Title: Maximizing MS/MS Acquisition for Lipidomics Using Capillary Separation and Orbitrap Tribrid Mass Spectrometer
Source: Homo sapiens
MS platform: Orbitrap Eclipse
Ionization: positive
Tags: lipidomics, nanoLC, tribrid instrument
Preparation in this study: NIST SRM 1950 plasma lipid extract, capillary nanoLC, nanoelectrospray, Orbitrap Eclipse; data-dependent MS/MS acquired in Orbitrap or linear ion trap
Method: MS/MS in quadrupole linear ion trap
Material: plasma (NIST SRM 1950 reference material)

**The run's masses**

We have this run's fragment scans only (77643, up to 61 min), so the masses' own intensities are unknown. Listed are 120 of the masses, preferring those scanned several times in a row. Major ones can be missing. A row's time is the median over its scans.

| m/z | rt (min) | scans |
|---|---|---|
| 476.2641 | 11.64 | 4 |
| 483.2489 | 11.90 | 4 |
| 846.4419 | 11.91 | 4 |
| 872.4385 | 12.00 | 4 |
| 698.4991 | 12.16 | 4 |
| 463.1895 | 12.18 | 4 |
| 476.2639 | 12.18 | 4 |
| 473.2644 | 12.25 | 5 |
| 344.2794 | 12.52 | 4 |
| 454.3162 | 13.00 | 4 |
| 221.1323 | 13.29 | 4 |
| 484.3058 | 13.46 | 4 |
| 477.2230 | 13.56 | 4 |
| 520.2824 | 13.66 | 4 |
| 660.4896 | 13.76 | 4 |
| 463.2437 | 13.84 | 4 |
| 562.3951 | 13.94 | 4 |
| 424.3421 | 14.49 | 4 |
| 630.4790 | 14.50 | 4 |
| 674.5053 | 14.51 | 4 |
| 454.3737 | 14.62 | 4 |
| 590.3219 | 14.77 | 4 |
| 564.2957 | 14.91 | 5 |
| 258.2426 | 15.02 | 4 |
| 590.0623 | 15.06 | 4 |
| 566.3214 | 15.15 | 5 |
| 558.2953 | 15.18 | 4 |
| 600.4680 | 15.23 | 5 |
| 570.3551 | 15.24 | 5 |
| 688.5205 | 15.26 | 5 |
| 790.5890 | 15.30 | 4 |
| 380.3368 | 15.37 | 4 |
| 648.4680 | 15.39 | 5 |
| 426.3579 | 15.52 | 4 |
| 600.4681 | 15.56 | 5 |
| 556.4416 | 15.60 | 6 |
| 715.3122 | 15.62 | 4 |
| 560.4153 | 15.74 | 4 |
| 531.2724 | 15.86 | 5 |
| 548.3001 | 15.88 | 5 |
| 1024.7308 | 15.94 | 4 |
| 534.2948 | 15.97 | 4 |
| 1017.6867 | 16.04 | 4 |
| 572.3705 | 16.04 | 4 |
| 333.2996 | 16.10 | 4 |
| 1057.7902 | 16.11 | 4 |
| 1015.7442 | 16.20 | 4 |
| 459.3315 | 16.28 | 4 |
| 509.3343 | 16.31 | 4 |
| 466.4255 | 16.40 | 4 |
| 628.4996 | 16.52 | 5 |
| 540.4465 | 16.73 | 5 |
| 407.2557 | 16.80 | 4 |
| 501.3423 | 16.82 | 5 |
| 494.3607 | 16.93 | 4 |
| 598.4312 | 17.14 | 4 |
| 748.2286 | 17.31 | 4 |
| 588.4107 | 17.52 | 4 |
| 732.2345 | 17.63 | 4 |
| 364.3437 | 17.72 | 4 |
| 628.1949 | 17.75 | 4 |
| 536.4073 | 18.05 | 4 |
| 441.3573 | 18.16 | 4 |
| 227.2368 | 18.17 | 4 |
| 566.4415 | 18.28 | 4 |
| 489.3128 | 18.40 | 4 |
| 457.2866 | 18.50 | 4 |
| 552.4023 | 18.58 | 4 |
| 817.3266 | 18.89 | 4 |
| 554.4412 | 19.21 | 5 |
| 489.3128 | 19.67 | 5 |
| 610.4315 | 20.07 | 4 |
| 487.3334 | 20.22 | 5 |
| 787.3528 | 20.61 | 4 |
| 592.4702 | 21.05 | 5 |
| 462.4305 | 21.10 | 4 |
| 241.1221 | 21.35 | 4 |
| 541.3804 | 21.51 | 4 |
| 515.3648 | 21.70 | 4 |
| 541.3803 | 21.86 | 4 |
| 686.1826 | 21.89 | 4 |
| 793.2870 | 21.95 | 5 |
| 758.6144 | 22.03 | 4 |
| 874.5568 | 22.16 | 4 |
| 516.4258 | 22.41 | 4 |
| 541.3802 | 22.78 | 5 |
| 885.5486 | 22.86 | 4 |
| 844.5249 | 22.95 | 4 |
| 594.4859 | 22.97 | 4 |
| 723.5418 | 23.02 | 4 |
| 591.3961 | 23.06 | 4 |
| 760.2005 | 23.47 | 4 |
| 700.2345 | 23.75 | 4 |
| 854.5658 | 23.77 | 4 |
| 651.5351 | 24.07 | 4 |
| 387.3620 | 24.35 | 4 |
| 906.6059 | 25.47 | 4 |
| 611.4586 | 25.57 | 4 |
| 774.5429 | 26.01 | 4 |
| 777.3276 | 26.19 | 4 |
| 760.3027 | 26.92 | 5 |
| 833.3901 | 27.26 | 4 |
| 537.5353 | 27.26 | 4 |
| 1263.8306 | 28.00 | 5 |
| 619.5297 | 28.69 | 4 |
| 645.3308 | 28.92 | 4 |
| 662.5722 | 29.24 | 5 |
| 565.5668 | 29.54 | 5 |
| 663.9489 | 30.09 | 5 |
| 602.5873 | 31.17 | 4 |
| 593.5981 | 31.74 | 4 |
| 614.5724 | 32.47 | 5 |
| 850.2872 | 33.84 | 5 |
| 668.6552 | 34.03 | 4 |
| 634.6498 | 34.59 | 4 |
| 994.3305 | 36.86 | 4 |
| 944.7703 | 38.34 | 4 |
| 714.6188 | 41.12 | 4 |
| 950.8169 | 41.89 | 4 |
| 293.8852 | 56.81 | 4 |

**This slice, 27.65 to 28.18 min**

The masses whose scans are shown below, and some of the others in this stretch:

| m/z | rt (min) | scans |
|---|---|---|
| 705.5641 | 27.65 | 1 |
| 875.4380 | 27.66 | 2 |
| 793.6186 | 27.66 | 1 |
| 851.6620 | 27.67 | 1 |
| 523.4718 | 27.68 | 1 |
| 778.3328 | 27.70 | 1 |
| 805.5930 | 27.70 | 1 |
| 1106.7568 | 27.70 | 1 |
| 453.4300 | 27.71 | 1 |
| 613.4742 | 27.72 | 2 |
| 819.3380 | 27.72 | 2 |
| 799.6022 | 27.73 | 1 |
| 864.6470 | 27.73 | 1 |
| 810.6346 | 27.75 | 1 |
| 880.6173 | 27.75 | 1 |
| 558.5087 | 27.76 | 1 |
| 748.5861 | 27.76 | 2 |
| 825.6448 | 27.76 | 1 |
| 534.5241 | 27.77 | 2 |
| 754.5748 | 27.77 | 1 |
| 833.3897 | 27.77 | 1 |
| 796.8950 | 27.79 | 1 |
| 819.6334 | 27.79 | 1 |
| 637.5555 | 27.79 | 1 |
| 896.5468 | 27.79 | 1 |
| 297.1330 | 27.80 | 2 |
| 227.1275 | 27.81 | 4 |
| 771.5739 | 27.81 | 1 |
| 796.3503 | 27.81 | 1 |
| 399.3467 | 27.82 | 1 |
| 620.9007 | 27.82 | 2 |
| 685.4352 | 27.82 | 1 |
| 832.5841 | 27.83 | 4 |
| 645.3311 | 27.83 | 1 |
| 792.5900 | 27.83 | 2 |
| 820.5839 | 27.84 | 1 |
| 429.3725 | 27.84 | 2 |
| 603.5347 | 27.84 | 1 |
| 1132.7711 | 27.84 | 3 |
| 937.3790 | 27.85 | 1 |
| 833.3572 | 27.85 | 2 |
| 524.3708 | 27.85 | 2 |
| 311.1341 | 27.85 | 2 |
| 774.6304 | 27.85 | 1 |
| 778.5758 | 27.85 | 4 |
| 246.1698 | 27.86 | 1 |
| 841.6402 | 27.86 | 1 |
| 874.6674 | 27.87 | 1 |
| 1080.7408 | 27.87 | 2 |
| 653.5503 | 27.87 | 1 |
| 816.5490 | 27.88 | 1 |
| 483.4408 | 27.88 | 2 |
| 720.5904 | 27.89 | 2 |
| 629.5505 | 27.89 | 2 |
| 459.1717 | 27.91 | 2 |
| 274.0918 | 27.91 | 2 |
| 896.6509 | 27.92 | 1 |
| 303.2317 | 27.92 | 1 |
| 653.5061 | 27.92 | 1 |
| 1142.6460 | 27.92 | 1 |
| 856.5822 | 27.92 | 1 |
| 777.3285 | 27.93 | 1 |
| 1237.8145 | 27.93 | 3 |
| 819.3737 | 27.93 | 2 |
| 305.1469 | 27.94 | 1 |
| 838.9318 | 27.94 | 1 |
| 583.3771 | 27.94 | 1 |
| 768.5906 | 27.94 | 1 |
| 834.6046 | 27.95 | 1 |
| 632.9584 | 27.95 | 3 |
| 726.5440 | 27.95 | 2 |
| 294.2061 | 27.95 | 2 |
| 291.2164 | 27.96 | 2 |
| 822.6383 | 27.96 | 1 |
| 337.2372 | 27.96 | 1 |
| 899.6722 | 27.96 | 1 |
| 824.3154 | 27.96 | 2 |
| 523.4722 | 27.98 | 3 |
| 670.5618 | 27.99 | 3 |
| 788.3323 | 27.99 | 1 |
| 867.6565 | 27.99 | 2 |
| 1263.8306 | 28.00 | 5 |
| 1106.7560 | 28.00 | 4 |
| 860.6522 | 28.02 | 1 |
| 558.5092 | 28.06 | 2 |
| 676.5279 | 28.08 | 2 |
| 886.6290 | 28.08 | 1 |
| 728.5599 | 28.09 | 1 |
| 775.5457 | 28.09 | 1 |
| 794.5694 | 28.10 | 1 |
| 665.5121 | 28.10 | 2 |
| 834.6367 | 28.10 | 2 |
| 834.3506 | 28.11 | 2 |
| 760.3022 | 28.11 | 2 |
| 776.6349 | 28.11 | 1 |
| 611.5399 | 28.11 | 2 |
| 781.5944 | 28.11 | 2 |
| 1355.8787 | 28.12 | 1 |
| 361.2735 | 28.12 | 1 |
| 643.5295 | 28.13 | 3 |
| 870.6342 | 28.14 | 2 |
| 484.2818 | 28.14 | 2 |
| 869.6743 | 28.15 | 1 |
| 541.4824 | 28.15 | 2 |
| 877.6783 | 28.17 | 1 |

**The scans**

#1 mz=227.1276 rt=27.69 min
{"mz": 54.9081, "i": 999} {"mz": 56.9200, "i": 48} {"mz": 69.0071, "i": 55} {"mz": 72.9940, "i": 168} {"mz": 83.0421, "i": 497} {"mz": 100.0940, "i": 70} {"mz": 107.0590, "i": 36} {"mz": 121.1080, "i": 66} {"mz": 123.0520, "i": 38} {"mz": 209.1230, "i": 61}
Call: Ion formula C12H19O4+; adduct and structure open. A better scan would help confirm this. Much of the strong signal is not assigned to this ion.

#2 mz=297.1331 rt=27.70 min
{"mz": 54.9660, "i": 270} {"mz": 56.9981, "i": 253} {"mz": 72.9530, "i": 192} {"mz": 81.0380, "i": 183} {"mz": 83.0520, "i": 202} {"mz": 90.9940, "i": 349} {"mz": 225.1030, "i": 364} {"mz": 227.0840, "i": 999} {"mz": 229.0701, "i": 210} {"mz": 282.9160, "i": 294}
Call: Losses from the precursor: C5H8 to 229.0701.

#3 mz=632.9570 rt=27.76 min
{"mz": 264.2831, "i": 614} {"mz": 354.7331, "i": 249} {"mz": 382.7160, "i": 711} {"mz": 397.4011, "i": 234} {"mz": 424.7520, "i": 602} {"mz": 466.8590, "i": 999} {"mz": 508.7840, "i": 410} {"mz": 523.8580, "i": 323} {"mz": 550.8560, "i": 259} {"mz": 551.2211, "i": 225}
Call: Reads as inorganic or metal-containing ion. (p = 0.65)

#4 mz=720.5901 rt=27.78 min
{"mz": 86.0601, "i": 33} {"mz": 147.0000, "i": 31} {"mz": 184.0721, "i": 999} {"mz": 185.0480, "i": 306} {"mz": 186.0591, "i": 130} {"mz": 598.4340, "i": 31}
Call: Level 3: PC O-32:0 | C40H82NO7P | [M+H]+.
Fragment ions: 184.0721: C5H15NO4P+

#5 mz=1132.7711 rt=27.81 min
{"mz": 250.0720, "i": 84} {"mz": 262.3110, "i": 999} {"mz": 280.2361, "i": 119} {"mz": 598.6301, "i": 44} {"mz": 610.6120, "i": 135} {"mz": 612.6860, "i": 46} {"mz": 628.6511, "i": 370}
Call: Ion formula C60H110NO18+; adduct and structure open. A better scan would help confirm this. Much of the strong signal is not assigned to this ion.

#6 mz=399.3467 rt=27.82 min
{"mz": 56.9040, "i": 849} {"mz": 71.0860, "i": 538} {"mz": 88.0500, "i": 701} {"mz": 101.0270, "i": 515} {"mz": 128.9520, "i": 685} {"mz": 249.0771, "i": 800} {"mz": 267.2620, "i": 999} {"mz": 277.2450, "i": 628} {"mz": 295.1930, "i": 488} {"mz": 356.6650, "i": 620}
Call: Ion formula probably C24H47O4+. Much of the strong signal is not assigned to this ion.

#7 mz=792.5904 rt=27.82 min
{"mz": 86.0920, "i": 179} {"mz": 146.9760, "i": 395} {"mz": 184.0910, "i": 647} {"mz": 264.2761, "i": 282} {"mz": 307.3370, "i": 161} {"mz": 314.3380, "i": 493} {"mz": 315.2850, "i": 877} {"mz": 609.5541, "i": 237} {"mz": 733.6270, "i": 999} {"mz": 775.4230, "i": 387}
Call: Ion formula probably C46H83NO7P+. Much of the strong signal is not assigned to this ion.

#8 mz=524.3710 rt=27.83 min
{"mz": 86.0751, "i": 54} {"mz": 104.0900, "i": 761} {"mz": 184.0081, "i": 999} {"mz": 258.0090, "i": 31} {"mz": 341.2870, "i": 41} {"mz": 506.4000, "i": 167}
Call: Ion formula probably C26H55NO7P+.

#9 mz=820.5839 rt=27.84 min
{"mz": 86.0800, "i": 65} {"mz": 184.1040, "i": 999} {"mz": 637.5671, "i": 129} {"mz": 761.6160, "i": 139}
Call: Ion formula probably C47H83NO8P+. Much of the strong signal is not assigned to this ion.

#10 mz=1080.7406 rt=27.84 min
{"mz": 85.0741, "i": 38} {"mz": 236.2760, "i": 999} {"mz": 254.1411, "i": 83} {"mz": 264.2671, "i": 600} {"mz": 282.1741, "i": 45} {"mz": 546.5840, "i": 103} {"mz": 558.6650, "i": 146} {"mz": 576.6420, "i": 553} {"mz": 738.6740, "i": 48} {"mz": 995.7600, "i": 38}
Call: Ion formula probably C56H106NO18+. Much of the strong signal is not assigned to this ion.

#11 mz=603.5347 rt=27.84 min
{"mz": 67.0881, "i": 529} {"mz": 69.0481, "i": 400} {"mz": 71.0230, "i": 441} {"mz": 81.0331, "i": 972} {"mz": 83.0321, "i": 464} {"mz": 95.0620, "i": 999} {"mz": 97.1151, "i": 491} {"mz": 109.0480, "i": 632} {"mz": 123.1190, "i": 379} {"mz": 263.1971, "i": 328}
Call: Ion formula probably C39H71O4+. A better scan would help confirm this.

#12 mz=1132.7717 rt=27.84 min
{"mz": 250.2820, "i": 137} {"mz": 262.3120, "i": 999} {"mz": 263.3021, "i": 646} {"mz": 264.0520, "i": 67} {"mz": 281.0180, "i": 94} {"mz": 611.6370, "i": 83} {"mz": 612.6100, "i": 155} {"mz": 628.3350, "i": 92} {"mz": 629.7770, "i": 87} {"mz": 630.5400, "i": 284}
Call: Ion formula C60H110NO18+; adduct and structure open. A better scan would help confirm this. Much of the strong signal is not assigned to this ion.

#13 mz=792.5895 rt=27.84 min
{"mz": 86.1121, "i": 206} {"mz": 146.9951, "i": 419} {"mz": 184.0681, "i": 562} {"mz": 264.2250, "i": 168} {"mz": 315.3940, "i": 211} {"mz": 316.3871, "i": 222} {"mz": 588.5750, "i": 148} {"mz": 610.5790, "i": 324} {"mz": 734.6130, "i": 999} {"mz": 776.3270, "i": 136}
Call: Ion formula probably C46H83NO7P+. Much of the strong signal is not assigned to this ion.

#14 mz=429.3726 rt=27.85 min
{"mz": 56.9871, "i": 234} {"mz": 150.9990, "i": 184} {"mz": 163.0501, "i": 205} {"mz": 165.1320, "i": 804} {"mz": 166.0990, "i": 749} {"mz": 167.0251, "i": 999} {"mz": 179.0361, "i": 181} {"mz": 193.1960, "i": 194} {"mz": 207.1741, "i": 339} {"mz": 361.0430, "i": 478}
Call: Ion formula probably C29H49O2+. Much of the strong signal is not assigned to this ion.

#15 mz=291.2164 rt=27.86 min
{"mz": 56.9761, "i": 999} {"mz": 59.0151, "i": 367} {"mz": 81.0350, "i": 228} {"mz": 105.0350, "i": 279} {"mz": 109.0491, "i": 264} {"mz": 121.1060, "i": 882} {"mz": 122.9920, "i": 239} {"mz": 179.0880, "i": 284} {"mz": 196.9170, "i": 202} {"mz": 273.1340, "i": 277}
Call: Unknown.

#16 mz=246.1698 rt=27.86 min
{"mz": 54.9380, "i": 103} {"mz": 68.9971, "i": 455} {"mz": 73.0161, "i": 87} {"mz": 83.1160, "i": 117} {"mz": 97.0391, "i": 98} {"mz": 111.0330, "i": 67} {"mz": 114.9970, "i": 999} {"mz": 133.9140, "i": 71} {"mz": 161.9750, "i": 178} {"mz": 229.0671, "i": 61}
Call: Ion formula probably C12H24NO4+. Much of the strong signal is not assigned to this ion.

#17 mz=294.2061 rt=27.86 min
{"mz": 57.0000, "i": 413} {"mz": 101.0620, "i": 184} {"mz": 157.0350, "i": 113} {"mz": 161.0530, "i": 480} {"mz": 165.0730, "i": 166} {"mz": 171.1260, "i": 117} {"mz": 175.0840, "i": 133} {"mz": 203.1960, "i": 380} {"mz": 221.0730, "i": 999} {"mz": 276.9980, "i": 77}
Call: Ion formula probably C17H28NO3+. Much of the strong signal is not assigned to this ion.

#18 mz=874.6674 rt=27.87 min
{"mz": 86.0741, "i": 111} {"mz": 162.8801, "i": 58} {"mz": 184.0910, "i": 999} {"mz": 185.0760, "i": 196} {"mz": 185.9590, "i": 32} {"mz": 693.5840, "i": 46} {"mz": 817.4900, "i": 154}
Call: Ion formula C52H93NO7P+; adduct and structure open. A better scan would help confirm this. Much of the strong signal is not assigned to this ion.

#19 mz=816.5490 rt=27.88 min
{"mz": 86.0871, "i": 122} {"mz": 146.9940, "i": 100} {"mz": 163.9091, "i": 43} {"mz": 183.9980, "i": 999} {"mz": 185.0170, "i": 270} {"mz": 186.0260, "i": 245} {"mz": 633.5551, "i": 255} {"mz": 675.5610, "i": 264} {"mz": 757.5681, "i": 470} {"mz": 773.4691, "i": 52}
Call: Ion formula probably C45H80NNaO8P+.
Fragment ions: 183.9980: CH8NNaO6P+

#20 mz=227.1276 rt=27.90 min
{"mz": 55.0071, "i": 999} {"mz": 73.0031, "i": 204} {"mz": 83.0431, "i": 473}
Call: Ion formula C12H19O4+; adduct and structure open. A better scan would help confirm this. Much of the strong signal is not assigned to this ion.

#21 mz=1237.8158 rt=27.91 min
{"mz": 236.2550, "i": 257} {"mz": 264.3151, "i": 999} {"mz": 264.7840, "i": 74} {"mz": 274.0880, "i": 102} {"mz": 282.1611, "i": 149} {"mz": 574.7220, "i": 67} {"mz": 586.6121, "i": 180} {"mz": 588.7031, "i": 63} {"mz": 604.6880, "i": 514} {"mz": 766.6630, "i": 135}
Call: Ion formula probably C63H117N2O21+. A better scan would help confirm this. Much of the strong signal is not assigned to this ion.

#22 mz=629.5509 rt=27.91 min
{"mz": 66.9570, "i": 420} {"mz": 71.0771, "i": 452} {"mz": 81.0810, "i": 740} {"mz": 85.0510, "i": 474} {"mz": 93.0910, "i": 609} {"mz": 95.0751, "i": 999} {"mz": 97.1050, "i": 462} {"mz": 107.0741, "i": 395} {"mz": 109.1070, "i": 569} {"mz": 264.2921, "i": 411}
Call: Unassigned.

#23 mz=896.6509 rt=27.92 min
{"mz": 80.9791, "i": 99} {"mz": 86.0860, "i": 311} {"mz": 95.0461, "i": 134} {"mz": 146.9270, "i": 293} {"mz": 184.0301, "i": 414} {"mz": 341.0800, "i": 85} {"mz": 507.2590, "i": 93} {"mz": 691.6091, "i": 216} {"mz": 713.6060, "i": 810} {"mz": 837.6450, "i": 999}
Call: Ion formula C52H92NNaO7P+; adduct and structure open. This ion alone may not settle the call.

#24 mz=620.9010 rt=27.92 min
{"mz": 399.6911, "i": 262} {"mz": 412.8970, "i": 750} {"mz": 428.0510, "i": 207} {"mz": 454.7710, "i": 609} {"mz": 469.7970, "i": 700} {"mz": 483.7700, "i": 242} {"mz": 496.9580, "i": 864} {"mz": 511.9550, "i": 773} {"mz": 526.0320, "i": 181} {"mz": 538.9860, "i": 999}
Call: Reads as inorganic or metal-containing ion. (p = 0.65)

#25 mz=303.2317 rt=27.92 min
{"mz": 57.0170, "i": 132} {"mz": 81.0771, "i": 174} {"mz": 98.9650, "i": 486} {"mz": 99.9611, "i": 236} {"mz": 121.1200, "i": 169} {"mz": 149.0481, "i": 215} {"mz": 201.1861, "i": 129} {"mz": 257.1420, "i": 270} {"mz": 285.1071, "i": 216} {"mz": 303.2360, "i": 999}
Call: Not annotated.

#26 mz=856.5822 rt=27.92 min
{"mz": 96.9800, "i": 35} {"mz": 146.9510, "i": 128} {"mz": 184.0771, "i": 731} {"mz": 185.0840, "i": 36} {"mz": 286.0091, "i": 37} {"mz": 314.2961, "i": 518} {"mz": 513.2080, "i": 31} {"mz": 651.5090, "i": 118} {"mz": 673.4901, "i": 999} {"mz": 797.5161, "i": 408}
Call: Lipid PC 40:6 (C48H84NO8P, [M+Na]+); chains and positions are not fixed. This ion alone may not settle the call. (p = 0.90).
Fragment ions: 673.4901: C39H71NaO5P+ (C9H13NO3 lost)

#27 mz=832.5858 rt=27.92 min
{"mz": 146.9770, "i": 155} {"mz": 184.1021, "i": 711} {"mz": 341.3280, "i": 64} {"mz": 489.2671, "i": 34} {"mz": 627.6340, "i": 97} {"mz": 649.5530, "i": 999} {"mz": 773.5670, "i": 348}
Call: Ion formula probably C46H84NNaO8P+. A better scan would help confirm this. (p = 0.60)

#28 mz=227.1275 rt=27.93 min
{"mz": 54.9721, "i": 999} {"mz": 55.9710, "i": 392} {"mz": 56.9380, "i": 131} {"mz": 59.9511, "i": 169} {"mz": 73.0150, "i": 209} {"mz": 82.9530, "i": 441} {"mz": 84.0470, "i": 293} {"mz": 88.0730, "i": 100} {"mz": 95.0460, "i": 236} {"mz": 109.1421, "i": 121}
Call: Ion formula C12H19O4+; adduct and structure open. A better scan would help confirm this. Much of the strong signal is not assigned to this ion.

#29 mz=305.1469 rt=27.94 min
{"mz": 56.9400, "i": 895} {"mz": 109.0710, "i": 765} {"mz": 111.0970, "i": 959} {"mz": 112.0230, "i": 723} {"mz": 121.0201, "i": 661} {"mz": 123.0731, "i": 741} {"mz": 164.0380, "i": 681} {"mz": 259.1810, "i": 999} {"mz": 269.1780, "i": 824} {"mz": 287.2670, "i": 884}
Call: Ion formula probably C14H22N2NaO4+. This ion alone may not settle the call.

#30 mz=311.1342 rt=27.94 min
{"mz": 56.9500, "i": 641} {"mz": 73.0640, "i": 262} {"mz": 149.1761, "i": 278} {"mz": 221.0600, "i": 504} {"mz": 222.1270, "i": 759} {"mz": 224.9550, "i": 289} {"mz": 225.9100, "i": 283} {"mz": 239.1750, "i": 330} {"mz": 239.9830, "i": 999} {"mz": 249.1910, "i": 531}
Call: Reads as siloxane background ion. A better scan would help confirm this. (p = 0.93)

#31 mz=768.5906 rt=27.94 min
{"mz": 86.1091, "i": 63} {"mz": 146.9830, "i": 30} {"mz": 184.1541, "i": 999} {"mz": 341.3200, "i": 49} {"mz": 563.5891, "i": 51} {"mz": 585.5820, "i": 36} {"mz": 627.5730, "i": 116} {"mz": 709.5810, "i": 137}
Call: Ion formula probably C44H83NO7P+. Much of the strong signal is not assigned to this ion.

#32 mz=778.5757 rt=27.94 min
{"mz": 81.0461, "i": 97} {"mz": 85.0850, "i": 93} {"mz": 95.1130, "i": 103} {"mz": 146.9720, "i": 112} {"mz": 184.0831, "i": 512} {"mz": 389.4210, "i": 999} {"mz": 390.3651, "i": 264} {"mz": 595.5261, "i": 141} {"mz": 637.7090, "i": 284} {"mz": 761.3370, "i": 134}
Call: Ion formula probably C45H81NO7P+. A better scan would help confirm this. Much of the strong signal is not assigned to this ion.

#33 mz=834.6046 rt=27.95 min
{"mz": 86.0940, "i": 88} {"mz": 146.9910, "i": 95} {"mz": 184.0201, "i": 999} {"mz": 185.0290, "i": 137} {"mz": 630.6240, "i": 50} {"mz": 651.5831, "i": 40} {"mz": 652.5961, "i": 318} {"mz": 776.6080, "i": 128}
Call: Ion formula probably C48H85NO8P+. A better scan would help confirm this.

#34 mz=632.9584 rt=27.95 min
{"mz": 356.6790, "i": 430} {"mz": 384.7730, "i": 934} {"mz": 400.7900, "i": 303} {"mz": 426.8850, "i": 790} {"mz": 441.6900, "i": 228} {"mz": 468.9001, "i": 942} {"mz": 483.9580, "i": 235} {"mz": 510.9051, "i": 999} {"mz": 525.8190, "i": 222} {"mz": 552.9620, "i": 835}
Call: Reads as inorganic or metal-containing ion. (p = 0.65)

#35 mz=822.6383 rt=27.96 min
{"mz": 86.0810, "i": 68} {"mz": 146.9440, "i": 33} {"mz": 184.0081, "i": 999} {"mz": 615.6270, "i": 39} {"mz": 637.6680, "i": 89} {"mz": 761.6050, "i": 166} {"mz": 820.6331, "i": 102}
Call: Ion formula probably C48H89NO7P+. This ion alone may not settle the call.

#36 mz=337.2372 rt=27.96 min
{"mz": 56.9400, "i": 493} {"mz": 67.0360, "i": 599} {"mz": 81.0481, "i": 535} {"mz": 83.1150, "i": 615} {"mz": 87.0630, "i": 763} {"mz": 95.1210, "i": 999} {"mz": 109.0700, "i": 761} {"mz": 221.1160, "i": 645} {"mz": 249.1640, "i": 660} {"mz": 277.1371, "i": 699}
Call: Ion formula probably C20H33O4+. Much of the strong signal is not assigned to this ion.

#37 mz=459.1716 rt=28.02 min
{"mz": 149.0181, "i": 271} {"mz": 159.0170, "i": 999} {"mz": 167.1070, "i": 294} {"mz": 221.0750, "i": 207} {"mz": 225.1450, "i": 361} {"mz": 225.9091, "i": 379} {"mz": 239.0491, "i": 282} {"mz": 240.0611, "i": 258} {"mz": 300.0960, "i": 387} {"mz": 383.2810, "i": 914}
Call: Unassigned.

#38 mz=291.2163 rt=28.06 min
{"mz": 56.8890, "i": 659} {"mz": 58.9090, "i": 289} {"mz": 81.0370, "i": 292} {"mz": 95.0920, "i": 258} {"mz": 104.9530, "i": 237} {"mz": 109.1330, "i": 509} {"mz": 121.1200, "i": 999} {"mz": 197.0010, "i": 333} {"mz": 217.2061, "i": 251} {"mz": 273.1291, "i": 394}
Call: Unassigned.

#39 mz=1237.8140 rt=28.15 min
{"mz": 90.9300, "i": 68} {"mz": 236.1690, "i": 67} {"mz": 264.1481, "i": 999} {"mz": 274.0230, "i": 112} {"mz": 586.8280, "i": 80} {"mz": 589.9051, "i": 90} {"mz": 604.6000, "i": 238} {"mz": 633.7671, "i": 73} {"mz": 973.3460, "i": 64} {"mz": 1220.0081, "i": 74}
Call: Ion formula probably C63H117N2O21+.

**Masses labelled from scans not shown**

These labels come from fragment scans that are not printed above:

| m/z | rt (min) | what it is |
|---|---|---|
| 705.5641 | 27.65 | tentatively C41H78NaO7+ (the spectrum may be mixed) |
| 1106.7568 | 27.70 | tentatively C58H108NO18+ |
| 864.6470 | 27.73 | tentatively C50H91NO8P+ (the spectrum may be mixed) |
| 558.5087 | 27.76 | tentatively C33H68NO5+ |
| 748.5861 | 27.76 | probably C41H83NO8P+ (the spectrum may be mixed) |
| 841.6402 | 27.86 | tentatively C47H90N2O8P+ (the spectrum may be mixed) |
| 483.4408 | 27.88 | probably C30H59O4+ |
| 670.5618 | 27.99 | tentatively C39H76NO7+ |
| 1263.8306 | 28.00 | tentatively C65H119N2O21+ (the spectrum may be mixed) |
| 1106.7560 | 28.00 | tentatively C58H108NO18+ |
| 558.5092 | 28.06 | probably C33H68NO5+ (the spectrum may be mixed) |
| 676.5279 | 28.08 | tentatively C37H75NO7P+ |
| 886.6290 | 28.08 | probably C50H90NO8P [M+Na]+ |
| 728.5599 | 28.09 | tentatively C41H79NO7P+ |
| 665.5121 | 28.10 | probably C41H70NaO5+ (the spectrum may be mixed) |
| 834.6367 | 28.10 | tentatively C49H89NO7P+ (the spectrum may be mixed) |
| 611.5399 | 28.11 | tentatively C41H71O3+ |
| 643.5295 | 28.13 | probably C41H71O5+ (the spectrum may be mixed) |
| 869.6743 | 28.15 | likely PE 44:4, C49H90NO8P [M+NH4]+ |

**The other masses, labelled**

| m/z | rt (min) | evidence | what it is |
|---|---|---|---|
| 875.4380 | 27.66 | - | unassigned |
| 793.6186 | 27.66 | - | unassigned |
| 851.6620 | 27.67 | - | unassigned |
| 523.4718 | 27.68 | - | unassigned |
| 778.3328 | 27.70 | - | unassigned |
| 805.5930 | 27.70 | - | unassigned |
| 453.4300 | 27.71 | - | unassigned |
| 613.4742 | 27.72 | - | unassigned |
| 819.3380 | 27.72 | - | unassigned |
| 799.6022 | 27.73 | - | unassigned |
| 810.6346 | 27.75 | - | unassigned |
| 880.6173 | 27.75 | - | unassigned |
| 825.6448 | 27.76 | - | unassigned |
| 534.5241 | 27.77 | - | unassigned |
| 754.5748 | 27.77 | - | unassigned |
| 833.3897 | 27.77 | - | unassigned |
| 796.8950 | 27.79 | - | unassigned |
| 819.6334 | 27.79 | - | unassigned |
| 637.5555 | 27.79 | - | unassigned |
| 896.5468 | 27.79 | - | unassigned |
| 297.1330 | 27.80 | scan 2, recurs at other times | unassigned (perhaps background, or a peak's tail) |
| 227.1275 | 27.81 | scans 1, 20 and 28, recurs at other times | probably C12H19O4+ (the spectrum may be mixed) (perhaps background, or a peak's tail) |
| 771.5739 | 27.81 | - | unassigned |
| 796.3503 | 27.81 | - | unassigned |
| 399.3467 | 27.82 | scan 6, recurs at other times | tentatively C24H47O4+ (the spectrum may be mixed) (perhaps background, or a peak's tail) |
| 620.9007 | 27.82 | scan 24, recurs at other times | probably an inorganic or metal-containing ion (perhaps background, or a peak's tail) |
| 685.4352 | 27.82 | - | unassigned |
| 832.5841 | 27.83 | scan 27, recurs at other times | tentatively C46H84NNaO8P+ (perhaps background, or a peak's tail) |
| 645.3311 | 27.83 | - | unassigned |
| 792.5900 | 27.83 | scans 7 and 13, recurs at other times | tentatively C46H83NO7P+ (the spectrum may be mixed) (perhaps background, or a peak's tail) |
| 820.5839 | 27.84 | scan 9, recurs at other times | tentatively C47H83NO8P+ (the spectrum may be mixed) (perhaps background, or a peak's tail) |
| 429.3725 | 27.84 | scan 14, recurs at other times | tentatively C29H49O2+ (the spectrum may be mixed) (perhaps background, or a peak's tail) |
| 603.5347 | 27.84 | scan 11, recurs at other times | tentatively C39H71O4+ (perhaps background, or a peak's tail) |
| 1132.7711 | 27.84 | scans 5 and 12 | probably C60H110NO18+ (the spectrum may be mixed) |
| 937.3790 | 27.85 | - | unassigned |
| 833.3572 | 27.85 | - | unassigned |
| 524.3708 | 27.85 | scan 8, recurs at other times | tentatively C26H55NO7P+ (perhaps background, or a peak's tail) |
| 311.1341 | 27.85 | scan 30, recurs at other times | probably a siloxane background ion (perhaps background, or a peak's tail) |
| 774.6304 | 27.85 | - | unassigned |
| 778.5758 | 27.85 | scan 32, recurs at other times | tentatively C45H81NO7P+ (the spectrum may be mixed) (perhaps background, or a peak's tail) |
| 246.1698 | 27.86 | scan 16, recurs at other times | tentatively C12H24NO4+ (the spectrum may be mixed) (perhaps background, or a peak's tail) |
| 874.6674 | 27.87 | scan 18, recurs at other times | probably C52H93NO7P+ (the spectrum may be mixed) (perhaps background, or a peak's tail) |
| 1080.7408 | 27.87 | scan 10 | tentatively C56H106NO18+ (the spectrum may be mixed) |
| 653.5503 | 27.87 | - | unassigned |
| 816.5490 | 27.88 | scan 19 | tentatively C45H80NNaO8P+ |
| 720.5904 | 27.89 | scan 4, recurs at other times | PC O-32:0, C40H82NO7P [M+H]+ (perhaps background, or a peak's tail) |
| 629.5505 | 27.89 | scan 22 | unassigned |
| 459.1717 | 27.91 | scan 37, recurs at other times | unassigned (perhaps background, or a peak's tail) |
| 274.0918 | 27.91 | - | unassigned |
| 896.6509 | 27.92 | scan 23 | probably C52H92NNaO7P+ |
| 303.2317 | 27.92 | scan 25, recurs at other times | unassigned (perhaps background, or a peak's tail) |
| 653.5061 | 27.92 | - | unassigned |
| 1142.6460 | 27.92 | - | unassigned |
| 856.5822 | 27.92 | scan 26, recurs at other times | likely PC 40:6, C48H84NO8P [M+Na]+ (perhaps background, or a peak's tail) |
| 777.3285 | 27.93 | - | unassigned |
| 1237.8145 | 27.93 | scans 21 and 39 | tentatively C63H117N2O21+ (the spectrum may be mixed) |
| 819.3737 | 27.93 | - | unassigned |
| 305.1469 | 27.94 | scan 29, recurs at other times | tentatively C14H22N2NaO4+ (perhaps background, or a peak's tail) |
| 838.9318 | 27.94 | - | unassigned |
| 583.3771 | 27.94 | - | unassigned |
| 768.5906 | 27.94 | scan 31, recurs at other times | tentatively C44H83NO7P+ (the spectrum may be mixed) (perhaps background, or a peak's tail) |
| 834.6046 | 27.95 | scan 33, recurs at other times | tentatively C48H85NO8P+ (perhaps background, or a peak's tail) |
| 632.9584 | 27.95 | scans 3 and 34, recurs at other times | probably an inorganic or metal-containing ion (perhaps background, or a peak's tail) |
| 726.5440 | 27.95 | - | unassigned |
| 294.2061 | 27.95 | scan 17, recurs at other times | tentatively C17H28NO3+ (the spectrum may be mixed) (perhaps background, or a peak's tail) |
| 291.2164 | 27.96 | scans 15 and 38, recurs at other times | unassigned (perhaps background, or a peak's tail) |
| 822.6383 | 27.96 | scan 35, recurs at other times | tentatively C48H89NO7P+ (perhaps background, or a peak's tail) |
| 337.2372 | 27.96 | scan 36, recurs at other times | tentatively C20H33O4+ (the spectrum may be mixed) (perhaps background, or a peak's tail) |
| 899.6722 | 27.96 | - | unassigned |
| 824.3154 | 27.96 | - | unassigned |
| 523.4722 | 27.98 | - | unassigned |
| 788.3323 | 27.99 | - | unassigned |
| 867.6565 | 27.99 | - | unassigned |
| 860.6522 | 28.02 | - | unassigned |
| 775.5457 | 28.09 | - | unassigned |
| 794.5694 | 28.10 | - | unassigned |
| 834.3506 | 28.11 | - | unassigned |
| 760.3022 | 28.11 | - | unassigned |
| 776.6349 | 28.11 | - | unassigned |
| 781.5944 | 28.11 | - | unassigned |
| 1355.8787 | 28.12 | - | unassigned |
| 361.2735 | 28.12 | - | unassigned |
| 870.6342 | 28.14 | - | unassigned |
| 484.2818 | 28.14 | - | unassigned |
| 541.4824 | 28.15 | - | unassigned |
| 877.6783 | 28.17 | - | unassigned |